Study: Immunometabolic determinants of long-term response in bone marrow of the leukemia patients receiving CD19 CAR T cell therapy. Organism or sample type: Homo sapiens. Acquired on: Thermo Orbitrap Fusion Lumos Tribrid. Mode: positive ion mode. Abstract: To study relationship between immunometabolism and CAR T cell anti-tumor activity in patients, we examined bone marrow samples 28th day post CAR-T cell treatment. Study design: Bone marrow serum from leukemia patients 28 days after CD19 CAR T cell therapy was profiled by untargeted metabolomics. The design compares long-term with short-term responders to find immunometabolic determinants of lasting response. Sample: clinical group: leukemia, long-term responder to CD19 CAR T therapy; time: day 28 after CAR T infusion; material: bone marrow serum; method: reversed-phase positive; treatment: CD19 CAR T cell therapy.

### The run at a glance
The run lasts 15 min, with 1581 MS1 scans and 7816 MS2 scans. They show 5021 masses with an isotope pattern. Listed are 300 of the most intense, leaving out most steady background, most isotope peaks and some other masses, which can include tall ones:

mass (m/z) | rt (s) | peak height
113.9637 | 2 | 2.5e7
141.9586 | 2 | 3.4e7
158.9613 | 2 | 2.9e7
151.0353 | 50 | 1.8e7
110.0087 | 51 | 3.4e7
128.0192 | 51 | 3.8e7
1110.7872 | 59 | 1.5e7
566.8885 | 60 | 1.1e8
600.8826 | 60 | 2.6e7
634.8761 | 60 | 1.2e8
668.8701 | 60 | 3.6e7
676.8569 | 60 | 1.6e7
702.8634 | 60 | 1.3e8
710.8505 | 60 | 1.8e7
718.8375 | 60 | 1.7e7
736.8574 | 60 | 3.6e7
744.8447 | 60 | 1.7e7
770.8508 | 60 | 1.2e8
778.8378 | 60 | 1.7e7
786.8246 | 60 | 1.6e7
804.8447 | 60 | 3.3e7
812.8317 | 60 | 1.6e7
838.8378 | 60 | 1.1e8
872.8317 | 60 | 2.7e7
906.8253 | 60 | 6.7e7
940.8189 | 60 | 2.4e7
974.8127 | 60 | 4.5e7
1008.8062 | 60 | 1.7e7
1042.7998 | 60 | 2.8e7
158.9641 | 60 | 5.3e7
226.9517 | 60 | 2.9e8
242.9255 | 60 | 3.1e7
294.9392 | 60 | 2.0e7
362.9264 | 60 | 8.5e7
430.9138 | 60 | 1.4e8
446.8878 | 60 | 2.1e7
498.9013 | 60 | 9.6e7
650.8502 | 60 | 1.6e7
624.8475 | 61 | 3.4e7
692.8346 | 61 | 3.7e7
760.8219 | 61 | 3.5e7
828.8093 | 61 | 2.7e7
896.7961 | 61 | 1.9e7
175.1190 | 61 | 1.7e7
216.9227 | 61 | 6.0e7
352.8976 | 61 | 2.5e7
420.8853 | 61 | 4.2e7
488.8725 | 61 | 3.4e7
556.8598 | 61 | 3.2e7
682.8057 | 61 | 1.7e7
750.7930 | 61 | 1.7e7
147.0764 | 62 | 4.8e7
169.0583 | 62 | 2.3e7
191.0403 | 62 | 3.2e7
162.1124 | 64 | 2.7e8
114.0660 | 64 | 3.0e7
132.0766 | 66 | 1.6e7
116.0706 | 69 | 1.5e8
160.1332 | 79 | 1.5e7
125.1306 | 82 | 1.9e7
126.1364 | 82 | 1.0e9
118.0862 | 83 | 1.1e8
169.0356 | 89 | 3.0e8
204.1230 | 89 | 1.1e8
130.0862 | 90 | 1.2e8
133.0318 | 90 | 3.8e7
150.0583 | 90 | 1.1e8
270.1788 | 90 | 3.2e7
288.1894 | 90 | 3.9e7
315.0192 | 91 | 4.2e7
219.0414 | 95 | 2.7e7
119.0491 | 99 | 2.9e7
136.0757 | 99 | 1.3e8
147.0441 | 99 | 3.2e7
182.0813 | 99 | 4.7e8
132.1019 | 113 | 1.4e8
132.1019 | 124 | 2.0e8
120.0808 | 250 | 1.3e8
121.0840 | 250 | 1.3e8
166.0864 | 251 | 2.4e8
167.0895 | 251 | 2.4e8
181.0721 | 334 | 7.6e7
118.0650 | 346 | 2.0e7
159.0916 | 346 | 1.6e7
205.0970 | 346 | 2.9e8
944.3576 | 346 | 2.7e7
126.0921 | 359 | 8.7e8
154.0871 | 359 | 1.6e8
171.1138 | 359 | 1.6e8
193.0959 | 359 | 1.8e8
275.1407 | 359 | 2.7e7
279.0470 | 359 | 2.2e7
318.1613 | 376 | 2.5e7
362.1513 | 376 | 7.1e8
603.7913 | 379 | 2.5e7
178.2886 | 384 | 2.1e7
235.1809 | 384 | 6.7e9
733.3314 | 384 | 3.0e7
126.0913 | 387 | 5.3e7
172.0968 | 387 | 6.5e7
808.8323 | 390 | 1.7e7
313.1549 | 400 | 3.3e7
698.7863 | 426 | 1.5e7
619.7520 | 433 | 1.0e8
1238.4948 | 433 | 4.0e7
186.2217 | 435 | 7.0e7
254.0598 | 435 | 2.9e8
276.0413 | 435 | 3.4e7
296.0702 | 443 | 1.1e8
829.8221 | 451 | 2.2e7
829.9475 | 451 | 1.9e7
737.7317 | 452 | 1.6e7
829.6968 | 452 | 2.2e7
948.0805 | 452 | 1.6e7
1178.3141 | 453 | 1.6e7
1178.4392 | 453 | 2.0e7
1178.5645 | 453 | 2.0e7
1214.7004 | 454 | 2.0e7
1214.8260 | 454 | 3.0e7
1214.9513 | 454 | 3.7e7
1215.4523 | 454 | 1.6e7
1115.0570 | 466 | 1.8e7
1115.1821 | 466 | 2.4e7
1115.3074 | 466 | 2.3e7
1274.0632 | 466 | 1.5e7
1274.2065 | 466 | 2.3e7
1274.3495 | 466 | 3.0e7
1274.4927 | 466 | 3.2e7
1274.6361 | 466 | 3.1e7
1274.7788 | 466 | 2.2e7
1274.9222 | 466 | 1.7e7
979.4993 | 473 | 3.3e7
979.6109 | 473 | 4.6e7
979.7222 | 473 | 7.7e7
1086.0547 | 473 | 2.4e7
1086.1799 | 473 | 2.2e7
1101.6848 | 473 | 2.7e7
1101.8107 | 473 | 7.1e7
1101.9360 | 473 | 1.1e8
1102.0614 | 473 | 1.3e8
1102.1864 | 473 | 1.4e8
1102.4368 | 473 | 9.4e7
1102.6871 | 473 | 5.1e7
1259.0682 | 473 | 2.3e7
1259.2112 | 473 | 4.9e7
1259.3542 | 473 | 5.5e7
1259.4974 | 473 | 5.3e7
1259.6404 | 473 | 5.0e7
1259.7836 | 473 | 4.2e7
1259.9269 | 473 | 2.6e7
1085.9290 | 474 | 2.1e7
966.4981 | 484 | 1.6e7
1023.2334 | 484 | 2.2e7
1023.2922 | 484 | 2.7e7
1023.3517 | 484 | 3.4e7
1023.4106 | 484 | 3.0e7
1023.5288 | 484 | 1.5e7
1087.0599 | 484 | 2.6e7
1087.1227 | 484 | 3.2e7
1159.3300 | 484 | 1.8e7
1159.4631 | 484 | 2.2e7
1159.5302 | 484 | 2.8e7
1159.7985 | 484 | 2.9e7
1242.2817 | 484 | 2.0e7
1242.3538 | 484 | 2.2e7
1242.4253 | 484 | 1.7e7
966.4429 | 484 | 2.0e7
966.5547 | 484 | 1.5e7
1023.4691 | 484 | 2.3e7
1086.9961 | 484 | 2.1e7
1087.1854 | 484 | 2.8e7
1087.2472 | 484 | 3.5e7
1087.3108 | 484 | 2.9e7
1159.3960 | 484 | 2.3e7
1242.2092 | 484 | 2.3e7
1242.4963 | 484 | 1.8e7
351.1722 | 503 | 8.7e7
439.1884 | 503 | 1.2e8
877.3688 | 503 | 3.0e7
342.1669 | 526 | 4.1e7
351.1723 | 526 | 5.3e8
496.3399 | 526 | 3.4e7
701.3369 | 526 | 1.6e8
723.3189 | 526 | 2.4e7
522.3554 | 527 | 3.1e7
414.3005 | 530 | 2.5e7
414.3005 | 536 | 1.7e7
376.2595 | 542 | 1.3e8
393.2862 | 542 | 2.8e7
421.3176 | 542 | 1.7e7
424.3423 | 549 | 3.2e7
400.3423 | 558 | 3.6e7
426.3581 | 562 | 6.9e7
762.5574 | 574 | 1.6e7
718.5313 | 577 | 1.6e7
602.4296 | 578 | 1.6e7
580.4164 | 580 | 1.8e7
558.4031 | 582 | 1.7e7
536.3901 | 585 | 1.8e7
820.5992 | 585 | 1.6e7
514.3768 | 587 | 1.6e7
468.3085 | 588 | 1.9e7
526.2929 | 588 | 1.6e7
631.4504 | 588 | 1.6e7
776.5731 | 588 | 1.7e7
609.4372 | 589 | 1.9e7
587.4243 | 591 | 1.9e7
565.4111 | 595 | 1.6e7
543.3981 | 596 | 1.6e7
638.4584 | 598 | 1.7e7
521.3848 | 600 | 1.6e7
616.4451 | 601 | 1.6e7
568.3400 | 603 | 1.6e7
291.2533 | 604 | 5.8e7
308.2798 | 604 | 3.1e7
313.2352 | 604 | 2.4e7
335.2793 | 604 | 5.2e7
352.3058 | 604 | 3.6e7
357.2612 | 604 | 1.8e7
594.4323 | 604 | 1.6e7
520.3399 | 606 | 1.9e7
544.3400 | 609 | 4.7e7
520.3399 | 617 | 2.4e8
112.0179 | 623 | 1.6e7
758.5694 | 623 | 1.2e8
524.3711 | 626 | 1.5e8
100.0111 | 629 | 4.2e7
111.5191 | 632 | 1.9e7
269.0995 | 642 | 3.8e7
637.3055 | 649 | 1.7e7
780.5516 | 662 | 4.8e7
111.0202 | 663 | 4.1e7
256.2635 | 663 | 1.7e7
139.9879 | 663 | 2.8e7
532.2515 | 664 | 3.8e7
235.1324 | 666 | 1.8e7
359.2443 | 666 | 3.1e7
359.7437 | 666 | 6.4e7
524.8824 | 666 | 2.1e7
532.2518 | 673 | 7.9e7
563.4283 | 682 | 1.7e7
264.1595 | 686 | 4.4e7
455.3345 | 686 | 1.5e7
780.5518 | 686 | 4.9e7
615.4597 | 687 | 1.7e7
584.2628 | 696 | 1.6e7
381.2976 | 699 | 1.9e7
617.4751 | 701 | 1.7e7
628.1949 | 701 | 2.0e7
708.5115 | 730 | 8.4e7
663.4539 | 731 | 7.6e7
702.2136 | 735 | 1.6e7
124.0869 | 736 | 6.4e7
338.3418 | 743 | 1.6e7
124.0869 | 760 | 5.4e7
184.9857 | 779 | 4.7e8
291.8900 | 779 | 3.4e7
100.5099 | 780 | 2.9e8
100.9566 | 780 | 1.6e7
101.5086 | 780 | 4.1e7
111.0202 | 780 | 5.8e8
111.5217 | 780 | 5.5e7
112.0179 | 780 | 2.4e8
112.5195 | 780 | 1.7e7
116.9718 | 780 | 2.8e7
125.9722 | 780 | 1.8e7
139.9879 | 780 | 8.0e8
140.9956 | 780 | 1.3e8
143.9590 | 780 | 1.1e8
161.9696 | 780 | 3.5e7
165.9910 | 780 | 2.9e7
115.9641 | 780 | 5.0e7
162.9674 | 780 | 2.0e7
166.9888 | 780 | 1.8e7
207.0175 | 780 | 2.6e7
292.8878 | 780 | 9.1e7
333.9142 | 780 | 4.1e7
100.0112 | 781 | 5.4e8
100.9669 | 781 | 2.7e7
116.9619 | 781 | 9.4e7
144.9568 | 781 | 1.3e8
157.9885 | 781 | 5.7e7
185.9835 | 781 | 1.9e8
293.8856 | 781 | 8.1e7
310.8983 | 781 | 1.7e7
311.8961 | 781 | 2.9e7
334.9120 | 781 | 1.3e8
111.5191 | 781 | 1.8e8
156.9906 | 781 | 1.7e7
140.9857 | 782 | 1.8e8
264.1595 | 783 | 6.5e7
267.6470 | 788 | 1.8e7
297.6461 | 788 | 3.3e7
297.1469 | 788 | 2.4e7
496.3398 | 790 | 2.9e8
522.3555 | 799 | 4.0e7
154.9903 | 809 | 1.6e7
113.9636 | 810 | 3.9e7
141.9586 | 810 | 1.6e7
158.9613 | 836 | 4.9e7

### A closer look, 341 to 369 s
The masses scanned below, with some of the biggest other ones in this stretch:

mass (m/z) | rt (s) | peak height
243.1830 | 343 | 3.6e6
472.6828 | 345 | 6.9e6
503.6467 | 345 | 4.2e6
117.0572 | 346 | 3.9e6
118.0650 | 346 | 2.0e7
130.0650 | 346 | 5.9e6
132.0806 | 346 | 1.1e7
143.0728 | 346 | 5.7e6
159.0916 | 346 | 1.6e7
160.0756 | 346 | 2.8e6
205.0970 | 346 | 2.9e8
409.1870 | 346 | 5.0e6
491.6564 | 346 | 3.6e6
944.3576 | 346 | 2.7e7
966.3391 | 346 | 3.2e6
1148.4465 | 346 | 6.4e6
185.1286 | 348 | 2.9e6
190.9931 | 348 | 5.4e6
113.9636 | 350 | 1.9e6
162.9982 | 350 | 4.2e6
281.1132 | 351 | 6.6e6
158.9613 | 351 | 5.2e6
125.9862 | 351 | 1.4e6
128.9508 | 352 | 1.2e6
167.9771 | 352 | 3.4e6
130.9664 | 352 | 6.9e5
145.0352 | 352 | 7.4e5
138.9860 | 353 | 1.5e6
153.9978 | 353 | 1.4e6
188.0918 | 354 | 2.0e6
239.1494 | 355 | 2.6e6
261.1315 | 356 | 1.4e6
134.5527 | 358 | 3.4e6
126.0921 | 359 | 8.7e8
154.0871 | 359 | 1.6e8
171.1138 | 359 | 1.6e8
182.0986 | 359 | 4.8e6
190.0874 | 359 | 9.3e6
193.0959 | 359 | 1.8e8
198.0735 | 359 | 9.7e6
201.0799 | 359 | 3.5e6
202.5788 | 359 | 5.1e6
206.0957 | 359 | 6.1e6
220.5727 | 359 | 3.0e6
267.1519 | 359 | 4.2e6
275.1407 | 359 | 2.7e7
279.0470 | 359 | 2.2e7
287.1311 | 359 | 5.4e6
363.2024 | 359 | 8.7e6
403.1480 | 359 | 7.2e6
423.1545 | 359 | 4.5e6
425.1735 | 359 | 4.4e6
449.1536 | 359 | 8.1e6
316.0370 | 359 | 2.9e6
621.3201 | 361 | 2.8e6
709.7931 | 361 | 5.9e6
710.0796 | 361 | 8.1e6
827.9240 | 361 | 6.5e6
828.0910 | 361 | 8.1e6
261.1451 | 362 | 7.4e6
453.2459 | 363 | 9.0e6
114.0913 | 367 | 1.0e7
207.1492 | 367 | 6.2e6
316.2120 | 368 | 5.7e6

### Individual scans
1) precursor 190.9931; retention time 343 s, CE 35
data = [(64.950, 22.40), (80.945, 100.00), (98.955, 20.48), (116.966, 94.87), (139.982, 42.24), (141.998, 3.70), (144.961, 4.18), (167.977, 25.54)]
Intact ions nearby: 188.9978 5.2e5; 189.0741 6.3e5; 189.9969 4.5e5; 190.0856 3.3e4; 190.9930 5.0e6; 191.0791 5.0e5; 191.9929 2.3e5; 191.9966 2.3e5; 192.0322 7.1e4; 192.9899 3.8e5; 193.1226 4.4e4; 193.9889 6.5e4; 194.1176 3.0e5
Reads as inorganic or metal-containing ion.

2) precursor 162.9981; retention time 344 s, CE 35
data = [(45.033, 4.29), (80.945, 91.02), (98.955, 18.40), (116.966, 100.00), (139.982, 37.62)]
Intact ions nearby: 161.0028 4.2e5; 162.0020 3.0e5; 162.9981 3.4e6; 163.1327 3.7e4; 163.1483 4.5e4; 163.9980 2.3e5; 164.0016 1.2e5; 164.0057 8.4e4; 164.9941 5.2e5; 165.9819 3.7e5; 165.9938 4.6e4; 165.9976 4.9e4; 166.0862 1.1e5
Reads as inorganic or metal-containing ion.

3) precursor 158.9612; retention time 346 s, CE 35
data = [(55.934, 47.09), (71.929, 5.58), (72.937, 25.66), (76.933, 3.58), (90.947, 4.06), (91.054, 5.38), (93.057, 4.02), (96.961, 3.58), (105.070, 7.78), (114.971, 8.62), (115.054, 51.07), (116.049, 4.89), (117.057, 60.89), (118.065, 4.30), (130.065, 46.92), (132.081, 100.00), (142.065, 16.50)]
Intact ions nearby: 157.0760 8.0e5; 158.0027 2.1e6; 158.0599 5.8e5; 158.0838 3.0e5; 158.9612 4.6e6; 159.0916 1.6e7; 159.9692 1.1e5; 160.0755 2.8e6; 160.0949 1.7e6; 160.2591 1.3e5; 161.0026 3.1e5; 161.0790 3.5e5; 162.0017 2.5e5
Reads as inorganic or metal-containing ion. A better scan would help confirm this. The spectrum may be mixed.

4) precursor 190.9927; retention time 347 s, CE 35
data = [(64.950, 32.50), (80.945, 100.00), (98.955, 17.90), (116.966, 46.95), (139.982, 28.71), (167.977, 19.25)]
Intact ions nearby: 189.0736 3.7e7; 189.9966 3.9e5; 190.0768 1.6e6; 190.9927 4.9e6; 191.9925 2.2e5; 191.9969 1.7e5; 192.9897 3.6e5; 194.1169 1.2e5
Reads as inorganic or metal-containing ion.

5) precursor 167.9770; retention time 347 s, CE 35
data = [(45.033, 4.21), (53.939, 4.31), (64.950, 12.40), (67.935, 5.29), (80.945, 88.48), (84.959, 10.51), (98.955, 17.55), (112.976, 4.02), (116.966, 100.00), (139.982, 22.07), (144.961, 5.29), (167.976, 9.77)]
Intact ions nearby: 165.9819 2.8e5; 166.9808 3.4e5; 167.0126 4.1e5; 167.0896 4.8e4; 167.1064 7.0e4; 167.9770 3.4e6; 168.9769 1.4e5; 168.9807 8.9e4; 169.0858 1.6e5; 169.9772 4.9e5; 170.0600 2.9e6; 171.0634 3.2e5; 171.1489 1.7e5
Reads as inorganic or metal-containing ion.

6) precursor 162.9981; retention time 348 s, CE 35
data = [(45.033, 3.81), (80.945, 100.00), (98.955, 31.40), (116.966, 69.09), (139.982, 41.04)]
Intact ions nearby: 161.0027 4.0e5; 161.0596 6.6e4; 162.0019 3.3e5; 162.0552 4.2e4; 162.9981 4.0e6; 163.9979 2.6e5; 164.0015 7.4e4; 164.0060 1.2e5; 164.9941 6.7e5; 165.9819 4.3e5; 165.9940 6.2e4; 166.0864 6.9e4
Reads as inorganic or metal-containing ion.

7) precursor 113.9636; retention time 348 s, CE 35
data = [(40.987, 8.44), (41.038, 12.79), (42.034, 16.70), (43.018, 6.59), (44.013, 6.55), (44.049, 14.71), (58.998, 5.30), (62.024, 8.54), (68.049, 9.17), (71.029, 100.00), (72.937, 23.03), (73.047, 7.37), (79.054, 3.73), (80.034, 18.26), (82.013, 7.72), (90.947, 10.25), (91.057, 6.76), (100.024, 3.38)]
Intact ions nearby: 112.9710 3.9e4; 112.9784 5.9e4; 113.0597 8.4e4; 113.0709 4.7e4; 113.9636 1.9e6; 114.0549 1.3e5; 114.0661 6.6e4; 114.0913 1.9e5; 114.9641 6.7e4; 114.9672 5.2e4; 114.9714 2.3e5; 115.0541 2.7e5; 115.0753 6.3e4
No formula scored well. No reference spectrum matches.

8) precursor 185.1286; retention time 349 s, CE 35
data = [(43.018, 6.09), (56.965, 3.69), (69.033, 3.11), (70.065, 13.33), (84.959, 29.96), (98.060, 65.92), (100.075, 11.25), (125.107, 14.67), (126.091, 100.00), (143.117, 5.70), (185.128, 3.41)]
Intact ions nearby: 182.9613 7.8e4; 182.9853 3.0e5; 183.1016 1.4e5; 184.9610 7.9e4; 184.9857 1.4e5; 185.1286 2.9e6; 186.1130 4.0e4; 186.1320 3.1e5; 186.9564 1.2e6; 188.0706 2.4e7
[M+H]+ of C9H16N2O2; a weak lead is N-[3-(2-oxopyrrolidin-1-yl)propyl]acetamide, CC(=O)NCCCN1CCCC1=O or something close to it.
Structure candidates for C9H16N2O2 [M+H]+, most likely first: 0.45 N-[3-(2-oxopyrrolidin-1-yl)propyl]acetamide, CC(=O)NCCCN1CCCC1=O; 0.55 none of these
Peak assignments: 43.018: C2H3O+; 70.065: C4H8N+; 98.060: C5H8NO+; 100.075: C5H10NO+; 125.107: C7H13N2+; 126.091: C7H12NO+; 143.117: C7H15N2O+; 185.128: precursor

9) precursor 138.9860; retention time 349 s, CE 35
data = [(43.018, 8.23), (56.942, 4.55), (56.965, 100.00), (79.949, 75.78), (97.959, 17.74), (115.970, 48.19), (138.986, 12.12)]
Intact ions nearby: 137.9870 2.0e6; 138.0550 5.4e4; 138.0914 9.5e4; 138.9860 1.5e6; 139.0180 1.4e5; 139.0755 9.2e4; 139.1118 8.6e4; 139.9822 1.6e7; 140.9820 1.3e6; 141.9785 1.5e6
Reads as inorganic or metal-containing ion.

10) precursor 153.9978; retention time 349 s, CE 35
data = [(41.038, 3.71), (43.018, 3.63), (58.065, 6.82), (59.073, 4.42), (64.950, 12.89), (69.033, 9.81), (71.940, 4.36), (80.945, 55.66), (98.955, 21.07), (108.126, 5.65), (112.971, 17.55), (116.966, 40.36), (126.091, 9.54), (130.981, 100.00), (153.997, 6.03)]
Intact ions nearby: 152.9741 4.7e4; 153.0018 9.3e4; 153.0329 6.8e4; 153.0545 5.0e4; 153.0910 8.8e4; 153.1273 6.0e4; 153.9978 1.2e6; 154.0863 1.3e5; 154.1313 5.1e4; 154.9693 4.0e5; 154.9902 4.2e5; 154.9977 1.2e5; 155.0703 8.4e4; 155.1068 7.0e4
Reads as inorganic or metal-containing ion.

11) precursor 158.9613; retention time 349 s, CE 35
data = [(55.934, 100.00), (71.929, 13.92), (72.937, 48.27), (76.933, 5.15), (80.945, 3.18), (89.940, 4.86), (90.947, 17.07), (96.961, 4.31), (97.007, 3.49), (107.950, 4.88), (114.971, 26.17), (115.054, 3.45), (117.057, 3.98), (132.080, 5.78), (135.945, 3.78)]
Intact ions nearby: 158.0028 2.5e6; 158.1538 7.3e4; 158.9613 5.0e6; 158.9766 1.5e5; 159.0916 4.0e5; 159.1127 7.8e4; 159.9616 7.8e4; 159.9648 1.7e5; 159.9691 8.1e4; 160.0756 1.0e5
Reads as salt cluster ion.

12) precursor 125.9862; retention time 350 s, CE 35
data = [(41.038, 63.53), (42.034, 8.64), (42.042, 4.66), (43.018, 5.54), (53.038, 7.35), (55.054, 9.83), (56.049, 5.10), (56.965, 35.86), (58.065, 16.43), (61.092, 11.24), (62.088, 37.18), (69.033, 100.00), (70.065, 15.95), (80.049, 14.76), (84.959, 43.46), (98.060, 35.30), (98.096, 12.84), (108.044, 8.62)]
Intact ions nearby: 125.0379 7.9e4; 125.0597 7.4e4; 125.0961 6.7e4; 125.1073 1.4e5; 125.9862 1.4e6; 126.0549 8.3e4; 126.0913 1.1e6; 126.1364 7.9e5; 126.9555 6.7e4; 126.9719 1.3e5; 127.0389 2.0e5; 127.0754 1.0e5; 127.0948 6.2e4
No formula scored well. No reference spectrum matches. The spectrum may be mixed.

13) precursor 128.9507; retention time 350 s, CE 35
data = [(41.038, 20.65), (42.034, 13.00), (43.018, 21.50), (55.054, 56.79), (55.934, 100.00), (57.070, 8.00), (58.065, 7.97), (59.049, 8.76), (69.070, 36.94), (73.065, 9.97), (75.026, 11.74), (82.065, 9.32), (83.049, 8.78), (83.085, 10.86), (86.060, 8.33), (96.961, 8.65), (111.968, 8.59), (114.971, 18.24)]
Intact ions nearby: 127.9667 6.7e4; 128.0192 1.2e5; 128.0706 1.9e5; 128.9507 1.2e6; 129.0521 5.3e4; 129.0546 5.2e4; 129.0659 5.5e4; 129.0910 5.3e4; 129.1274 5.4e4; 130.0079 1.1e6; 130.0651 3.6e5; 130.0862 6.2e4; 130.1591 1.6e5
No formula scored well. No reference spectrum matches.

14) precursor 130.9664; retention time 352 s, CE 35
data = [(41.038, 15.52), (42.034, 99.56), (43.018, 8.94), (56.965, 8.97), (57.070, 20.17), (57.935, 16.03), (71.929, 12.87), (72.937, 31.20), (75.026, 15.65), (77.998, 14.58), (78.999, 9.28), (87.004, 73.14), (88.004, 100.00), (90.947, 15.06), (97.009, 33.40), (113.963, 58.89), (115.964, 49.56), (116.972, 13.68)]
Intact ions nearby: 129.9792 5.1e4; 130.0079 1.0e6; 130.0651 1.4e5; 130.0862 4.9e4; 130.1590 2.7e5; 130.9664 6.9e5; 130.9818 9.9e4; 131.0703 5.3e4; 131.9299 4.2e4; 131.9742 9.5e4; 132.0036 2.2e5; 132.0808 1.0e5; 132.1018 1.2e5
No formula scored well. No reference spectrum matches.

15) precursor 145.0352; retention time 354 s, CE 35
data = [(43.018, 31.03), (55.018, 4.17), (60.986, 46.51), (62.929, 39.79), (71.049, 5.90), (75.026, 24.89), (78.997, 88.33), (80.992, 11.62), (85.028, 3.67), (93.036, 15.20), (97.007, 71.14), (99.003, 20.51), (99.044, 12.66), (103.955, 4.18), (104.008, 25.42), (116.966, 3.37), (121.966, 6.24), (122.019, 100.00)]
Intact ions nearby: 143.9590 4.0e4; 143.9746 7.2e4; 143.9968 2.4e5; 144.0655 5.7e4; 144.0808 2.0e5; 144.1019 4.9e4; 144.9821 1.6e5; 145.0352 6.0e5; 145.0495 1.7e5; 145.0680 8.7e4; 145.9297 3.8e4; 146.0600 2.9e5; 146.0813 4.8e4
No formula scored well. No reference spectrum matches.

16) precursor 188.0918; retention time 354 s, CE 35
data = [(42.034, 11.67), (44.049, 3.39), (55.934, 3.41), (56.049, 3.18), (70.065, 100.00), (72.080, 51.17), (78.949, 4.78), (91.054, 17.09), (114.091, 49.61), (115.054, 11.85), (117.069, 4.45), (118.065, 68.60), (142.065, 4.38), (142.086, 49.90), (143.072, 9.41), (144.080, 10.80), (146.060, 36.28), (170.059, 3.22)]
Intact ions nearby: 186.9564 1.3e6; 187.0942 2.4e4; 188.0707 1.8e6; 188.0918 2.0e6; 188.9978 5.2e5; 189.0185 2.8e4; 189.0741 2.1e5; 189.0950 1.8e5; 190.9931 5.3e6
Likely formula C8H13NO4 ([M+H]+, ion C8H14NO4+). Class: Carboxylic acids and derivatives.
Structure candidates for C8H13NO4 [M+H]+, most likely first: 0.07 CCC(C(=O)O)N1CCC(O)C1=O (in silico); 0.03 2-[(2R,5R)-2,5-dimethyl-3-oxomorpholin-4-yl]acetic acid, CC1OCC(C)N(CC(=O)O)C1=O; 0.90 none of these
Peak assignments: 42.034: C2H4N+; 70.065: C4H8N+; 72.080: C4H10N+; 91.054: C7H7+; 114.091: C6H12NO+; 142.086: C7H12NO2+

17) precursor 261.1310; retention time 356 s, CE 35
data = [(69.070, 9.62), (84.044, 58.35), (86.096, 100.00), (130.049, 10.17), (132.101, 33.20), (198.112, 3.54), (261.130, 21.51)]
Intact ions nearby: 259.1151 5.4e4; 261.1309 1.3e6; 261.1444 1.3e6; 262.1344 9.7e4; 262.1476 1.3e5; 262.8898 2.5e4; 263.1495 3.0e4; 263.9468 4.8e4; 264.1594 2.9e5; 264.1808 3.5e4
No formula scored well. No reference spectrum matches.

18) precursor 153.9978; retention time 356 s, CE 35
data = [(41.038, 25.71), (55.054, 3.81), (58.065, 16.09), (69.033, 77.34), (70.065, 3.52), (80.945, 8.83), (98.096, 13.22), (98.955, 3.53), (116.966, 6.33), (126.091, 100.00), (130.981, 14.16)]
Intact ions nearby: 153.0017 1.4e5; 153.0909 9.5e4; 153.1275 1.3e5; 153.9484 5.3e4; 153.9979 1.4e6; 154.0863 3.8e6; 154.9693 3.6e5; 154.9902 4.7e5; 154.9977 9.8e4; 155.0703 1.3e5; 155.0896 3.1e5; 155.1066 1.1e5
Reads as inorganic or metal-containing ion. A better scan would help confirm this. The spectrum may be mixed.

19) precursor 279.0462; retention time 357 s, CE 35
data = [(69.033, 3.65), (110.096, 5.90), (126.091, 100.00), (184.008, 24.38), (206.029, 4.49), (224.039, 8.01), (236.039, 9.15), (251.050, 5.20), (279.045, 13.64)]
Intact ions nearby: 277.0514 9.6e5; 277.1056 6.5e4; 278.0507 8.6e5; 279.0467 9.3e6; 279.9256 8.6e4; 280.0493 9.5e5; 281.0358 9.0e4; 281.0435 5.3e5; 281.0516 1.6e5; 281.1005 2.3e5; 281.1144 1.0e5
No formula scored well. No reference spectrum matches.

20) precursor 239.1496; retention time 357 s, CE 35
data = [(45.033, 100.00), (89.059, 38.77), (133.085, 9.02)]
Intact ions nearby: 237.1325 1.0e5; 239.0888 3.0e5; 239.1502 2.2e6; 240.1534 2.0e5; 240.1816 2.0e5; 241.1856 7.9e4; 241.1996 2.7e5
[M+H]+ of C10H22O6; probably pentaethylene glycol, OCCOCCOCCOCCOCCO or a near isomer. Class: Organooxygen compounds.
Structure candidates for C10H22O6 [M+H]+, most likely first: 0.33 pentaethylene glycol, OCCOCCOCCOCCOCCO; 0.67 none of these
Peak assignments: 45.033: C2H5O+; 89.059: C4H9O2+; 133.085: C6H13O3+

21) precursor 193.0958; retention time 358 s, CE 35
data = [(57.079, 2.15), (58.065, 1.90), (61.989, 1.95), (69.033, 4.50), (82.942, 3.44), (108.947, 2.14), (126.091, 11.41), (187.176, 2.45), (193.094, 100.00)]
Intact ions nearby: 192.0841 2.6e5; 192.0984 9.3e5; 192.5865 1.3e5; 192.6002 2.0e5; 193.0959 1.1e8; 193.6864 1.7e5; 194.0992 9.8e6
No formula scored well. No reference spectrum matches.

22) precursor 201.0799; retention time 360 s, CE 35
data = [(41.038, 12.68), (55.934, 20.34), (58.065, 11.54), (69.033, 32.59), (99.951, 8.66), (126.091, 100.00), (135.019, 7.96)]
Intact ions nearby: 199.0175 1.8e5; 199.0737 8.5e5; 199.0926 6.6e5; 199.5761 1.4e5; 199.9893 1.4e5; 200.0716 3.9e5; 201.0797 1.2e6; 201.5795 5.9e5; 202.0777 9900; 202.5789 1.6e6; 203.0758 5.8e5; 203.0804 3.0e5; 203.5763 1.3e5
No formula scored well. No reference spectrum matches.

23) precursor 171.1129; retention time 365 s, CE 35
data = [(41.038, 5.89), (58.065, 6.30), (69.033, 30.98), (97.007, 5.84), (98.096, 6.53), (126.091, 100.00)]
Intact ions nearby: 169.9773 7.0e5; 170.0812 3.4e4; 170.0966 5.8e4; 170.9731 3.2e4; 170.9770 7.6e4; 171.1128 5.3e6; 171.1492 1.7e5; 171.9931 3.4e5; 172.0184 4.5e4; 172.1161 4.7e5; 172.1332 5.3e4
Level 2: Levetiracetam | C8H14N2O2 | [M+H]+ | CCC(C(N)=O)N1CCCC1=O.
Peak assignments: 41.038: C3H5+; 58.065: C3H8N+; 69.033: C4H5O+; 98.096: C6H12N+; 126.091: C7H12NO+

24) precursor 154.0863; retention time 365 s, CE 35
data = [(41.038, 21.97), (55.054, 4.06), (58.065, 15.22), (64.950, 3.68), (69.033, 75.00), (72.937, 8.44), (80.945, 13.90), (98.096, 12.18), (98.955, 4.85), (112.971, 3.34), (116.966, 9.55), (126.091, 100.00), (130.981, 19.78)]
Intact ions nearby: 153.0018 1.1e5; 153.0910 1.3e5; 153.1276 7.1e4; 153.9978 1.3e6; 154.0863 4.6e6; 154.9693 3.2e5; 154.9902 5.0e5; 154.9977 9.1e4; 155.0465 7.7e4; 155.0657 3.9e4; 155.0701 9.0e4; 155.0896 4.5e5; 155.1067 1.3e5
Elutes with scan 23, and together they fit one molecule, C8H14N2O2, as [M+H]+ there and [M+H-NH3]+ here. That would make the ion C8H12NO2+.
Peak assignments: 41.038: C3H5+; 55.054: C4H7+; 58.065: C3H8N+; 69.033: C4H5O+; 98.096: C6H12N+; 126.091: C7H12NO+

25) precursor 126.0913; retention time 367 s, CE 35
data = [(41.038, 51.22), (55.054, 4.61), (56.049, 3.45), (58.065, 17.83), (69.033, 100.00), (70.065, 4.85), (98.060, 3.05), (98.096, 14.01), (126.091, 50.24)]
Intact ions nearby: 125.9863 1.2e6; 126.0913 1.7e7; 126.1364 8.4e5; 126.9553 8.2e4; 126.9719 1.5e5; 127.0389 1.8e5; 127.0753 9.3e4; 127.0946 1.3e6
Level 3: related to the [M+H]+ ion of N-Vinyl-2-pyrrolidone, C=CN1CCCC1=O, with +CH2 (+14.0157 Da). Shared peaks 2, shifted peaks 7. That gives C7H11NO ([M+H]+). Most simply one more CH2 (methylated form or homolog), position undetermined.
Peak assignments: 41.038: C3H5+; 55.054: C4H7+; 56.049: C3H6N+; 58.065: C3H8N+; 69.033: C4H5O+; 70.065: C4H8N+; 98.096: C6H12N+; 126.091: precursor

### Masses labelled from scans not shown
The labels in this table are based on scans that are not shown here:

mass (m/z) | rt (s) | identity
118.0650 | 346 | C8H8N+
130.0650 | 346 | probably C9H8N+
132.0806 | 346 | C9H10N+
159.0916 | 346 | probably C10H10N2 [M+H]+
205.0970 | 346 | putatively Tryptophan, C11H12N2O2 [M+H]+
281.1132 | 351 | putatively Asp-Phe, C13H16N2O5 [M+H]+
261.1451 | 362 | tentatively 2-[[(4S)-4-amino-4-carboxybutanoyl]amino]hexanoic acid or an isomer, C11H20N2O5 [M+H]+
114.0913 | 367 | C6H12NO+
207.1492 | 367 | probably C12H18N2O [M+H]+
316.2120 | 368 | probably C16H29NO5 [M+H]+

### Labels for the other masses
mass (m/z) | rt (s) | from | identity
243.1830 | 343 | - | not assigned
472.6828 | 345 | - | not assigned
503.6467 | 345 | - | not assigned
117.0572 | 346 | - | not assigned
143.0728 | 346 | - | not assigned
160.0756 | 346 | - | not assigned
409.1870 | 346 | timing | probably [2M+H]+ of the molecule that gives 205.0970 (putatively Tryptophan)
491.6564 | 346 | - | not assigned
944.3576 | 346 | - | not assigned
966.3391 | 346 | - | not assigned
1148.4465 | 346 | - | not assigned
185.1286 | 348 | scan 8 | tentatively N-[3-(2-oxopyrrolidin-1-yl)propyl]acetamide or an isomer, C9H16N2O2 [M+H]+
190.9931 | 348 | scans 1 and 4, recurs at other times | probably an inorganic or metal-containing ion (perhaps background, or a peak's tail)
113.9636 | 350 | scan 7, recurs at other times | not assigned (perhaps background, or a peak's tail)
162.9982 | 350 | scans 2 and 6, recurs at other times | probably an inorganic or metal-containing ion (perhaps background, or a peak's tail)
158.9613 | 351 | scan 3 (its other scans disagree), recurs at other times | probably an inorganic or metal-containing ion (perhaps background, or a peak's tail)
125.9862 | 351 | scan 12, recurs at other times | not assigned (perhaps background, or a peak's tail)
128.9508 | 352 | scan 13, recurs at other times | not assigned (perhaps background, or a peak's tail)
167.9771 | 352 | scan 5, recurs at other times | probably an inorganic or metal-containing ion (perhaps background, or a peak's tail)
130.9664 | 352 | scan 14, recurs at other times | not assigned (perhaps background, or a peak's tail)
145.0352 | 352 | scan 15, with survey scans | probably an isotope peak of 143.0396
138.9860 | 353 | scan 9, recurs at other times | probably an inorganic or metal-containing ion (perhaps background, or a peak's tail)
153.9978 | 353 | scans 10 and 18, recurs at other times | probably an inorganic or metal-containing ion (perhaps background, or a peak's tail)
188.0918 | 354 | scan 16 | probably C8H13NO4 [M+H]+
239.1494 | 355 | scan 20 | likely pentaethylene glycol or an isomer, C10H22O6 [M+H]+, usually a lab contaminant
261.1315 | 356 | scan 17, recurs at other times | not assigned (perhaps background, or a peak's tail)
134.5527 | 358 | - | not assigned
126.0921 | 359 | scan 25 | probably C7H11NO [M+H]+
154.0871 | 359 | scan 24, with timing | probably [M+H-NH3]+ of the molecule that gives 171.1138 (putatively Levetiracetam)
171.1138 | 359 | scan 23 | putatively Levetiracetam, C8H14N2O2 [M+H]+
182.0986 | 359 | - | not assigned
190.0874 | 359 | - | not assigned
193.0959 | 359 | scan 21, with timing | probably [M+Na]+ of the molecule that gives 171.1138 (putatively Levetiracetam)
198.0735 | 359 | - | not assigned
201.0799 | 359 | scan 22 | not assigned
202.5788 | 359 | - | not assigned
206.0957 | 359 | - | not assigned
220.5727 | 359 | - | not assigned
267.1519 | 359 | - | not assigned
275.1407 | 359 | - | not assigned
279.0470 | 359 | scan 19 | not assigned
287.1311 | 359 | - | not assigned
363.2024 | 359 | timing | probably [2M+Na]+ of the molecule that gives 171.1138 (putatively Levetiracetam)
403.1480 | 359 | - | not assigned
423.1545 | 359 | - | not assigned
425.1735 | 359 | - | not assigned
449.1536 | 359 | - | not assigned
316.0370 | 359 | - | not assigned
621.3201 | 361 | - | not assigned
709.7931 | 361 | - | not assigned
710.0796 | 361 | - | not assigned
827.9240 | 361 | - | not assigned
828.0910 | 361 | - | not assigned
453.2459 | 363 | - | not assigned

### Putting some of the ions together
- At 346 s, 2 masses probably come from one molecule, putatively Tryptophan (C11H12N2O2): 205.0970 [M+H]+ and 409.1870 [2M+H]+.
- At 359 s, 4 masses probably come from one molecule, putatively Levetiracetam (C8H14N2O2): 171.1138 [M+H]+, 193.0959 [M+Na]+, 363.2024 [2M+Na]+ and 154.0871 [M+H-NH3]+.